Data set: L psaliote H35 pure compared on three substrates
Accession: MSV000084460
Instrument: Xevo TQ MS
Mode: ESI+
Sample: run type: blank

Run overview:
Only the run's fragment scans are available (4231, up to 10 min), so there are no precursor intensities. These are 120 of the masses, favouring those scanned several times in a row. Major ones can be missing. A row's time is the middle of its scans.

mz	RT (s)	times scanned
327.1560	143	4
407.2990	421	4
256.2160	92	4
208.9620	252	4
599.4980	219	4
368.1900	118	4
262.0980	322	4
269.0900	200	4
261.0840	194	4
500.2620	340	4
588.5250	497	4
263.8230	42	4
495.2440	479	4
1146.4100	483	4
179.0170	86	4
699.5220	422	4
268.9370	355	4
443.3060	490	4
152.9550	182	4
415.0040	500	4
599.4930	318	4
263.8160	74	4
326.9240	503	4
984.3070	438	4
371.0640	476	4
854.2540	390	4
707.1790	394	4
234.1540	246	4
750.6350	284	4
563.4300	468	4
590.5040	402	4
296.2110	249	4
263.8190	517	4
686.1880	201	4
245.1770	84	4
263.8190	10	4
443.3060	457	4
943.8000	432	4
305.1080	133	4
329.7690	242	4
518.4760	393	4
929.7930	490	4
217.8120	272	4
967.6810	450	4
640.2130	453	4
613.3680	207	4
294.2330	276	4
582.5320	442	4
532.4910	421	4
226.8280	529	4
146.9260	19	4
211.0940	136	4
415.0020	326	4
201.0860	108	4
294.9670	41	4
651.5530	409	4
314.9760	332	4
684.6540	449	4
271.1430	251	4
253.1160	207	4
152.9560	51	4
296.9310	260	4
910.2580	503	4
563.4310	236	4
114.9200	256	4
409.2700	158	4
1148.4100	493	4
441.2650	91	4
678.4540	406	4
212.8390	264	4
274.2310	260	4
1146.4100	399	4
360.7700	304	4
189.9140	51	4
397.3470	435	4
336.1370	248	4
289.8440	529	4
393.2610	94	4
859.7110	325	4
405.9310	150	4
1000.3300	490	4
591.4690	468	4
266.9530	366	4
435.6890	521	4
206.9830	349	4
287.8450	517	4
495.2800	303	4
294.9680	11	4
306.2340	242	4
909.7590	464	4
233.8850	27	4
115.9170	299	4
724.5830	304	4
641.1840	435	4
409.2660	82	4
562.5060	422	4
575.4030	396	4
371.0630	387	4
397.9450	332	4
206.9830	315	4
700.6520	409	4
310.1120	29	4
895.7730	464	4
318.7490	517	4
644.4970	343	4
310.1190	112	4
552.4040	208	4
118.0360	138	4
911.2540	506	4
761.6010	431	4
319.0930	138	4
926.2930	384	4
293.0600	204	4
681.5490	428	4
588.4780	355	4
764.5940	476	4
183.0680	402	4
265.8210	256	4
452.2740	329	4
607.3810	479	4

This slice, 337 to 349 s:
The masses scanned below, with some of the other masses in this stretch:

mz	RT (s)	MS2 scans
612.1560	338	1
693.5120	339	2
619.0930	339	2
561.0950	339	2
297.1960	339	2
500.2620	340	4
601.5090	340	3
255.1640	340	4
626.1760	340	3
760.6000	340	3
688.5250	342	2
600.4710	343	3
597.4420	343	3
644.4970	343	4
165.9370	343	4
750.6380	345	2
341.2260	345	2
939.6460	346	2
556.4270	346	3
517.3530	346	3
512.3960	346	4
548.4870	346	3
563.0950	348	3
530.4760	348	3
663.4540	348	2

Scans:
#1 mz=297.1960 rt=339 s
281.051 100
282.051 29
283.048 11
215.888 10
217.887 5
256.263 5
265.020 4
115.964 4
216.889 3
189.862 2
Likely siloxane background ion.

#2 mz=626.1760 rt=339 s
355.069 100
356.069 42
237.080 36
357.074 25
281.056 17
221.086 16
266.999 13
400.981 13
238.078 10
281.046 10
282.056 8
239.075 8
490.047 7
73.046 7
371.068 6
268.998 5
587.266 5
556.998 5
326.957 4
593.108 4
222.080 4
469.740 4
Likely siloxane background ion.

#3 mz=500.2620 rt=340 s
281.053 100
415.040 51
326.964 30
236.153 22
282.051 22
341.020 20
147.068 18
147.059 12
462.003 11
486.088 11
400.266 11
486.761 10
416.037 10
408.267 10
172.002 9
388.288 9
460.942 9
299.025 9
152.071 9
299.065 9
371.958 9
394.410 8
Formula: undetermined. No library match.

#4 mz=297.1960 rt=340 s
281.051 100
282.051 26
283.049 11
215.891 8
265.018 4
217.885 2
Likely siloxane background ion.

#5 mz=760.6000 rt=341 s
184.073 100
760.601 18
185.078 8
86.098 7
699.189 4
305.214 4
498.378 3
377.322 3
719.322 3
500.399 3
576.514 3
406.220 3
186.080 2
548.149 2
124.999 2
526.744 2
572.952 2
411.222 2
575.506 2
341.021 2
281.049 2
Tentatively the lipid SM 36:3;O3 (C41H79N2O7P, [M+NH4]+).

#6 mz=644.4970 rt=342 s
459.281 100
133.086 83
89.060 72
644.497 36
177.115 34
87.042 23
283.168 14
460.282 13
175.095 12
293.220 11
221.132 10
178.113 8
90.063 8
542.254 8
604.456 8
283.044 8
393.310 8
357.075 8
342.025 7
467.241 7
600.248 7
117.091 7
Best ion formula, uncertain: C32H70NO11+.
Peaks: 89.060 = C4H9O2+; 117.091 = C6H13O2+; 133.086 = C6H13O3+; 177.115 = C11H15NO+•; 221.132 = C17H17+; 459.281 = C20H43O11+; 644.497 = C32H70NO11+ precursor

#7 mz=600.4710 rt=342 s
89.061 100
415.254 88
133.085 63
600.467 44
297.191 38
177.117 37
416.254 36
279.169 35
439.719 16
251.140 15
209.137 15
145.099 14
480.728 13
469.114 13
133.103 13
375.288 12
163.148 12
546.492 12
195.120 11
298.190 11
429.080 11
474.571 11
The ion is C30H66NO10+.

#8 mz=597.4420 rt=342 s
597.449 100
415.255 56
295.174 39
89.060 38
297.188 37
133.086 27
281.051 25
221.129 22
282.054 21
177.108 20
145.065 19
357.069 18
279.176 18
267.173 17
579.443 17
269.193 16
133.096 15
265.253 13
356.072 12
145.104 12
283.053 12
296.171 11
Formula: undetermined. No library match.

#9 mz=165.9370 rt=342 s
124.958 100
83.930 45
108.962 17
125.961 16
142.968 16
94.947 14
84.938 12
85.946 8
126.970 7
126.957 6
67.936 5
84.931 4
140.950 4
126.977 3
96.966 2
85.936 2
Likely inorganic or metal-containing ion.

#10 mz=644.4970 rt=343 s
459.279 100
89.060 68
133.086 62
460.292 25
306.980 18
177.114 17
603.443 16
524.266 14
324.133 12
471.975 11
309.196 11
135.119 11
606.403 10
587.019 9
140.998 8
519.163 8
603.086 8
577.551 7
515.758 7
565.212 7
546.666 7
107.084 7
C32H70NO11+; most likely C32H66O11 as [M+NH4]+. No structure assigned. Likely class: Organooxygen compounds.
Structure candidates for C32H66O11 [M+NH4]+, most likely first: CCCCCCCCCCCCOCCOCCOCCOCCOCCOCCOCCOCCOCCOCCO (38%); other (62%)
Peaks: 89.060 = C4H9O2+; 133.086 = C6H13O3+; 459.279 = C20H43O11+

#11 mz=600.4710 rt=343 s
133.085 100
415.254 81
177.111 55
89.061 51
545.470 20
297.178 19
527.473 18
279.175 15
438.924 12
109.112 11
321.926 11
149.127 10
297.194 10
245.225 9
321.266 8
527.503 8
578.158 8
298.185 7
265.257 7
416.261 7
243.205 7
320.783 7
Tentatively Polidocanol, CCCCCCCCCCCCOCCOCCOCCOCCOCCOCCOCCOCCOCCO or a related isomer (C30H62O10, [M+NH4]+). Likely class: Organooxygen compounds.
Peaks: 89.061 = C4H9O2+; 133.085 = C6H13O3+; 279.175 = C20H23O+; 298.185 = C12H28NO7+; 415.254 = C18H39O10+

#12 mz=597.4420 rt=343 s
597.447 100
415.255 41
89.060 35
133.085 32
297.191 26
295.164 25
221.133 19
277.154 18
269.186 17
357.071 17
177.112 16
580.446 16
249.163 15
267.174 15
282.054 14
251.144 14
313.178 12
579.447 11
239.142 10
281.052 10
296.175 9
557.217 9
Formula: undetermined. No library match.

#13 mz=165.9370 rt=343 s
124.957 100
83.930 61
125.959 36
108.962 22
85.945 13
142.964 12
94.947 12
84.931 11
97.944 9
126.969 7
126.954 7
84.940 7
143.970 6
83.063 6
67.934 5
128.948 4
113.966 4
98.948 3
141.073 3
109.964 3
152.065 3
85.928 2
Likely inorganic or metal-containing ion.

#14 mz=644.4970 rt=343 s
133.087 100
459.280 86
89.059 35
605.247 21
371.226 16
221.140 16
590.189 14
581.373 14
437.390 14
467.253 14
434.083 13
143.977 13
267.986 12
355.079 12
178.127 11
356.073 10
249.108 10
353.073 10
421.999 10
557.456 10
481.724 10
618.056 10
Best ion formula, uncertain: C32H70NO11+.

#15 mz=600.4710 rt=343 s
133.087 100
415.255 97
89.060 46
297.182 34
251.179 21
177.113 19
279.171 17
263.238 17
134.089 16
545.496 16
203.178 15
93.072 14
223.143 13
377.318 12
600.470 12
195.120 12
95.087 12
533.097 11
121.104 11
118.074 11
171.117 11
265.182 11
The ion is C30H66NO10+.

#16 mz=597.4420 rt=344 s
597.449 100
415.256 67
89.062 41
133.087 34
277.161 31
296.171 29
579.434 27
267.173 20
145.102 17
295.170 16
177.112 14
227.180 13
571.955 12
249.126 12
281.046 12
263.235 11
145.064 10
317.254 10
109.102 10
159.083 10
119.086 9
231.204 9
Formula: undetermined. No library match.

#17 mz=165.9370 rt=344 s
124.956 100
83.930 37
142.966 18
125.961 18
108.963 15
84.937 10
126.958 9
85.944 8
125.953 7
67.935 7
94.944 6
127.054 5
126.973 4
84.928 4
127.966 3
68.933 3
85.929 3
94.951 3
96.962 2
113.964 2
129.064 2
Likely inorganic or metal-containing ion.

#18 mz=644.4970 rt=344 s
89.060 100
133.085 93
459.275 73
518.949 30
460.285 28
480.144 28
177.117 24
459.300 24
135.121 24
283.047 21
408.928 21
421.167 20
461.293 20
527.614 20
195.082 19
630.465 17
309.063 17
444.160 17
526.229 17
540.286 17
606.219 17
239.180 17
C32H70NO11+; most likely C32H66O11 as [M+NH4]+. No structure assigned.

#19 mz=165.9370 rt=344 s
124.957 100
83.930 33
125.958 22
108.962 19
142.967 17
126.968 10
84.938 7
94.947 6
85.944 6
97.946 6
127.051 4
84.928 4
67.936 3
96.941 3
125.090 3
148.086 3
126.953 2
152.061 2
Likely inorganic or metal-containing ion.

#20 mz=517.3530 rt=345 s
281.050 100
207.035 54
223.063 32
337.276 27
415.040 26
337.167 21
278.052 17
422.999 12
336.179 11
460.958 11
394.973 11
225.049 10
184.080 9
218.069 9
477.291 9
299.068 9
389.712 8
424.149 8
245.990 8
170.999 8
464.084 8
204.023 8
Best ion formula, uncertain: C29H50NaO6+. Another ion of the same compound would help confirm this.

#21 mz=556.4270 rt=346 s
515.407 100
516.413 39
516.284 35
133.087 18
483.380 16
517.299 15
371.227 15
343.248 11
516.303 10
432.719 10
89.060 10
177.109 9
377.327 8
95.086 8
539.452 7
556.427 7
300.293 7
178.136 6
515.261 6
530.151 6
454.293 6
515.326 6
Formula: undetermined. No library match.

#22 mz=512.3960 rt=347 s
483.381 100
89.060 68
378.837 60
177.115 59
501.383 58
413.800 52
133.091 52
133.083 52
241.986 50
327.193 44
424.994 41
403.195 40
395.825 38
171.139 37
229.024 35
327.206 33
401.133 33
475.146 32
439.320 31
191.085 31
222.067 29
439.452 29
Best ion formula, uncertain: C29H54NO6+. A better scan would help confirm this. Some main peaks are unassigned, so the spectrum may be mixed.

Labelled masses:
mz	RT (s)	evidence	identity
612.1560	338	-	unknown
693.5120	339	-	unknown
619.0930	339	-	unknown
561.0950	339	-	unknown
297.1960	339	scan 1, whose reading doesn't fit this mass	unknown
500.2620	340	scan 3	unknown
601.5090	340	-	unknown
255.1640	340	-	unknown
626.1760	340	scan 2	probably a siloxane background ion
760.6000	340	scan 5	tentatively SM 36:3;O3, C41H79N2O7P [M+NH4]+
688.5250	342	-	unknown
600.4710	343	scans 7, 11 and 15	tentatively Polidocanol or an isomer, C30H62O10 [M+NH4]+, usually a lab contaminant
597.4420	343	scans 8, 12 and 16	unknown
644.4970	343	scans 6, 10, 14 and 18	probably C32H66O11 [M+NH4]+
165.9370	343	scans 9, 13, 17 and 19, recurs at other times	probably an inorganic or metal-containing ion (perhaps background, or a peak's tail)
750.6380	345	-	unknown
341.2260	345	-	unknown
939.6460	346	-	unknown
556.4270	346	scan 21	unknown
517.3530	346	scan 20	tentatively C29H50NaO6+
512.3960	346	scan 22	tentatively C29H54NO6+ (the spectrum may be mixed)
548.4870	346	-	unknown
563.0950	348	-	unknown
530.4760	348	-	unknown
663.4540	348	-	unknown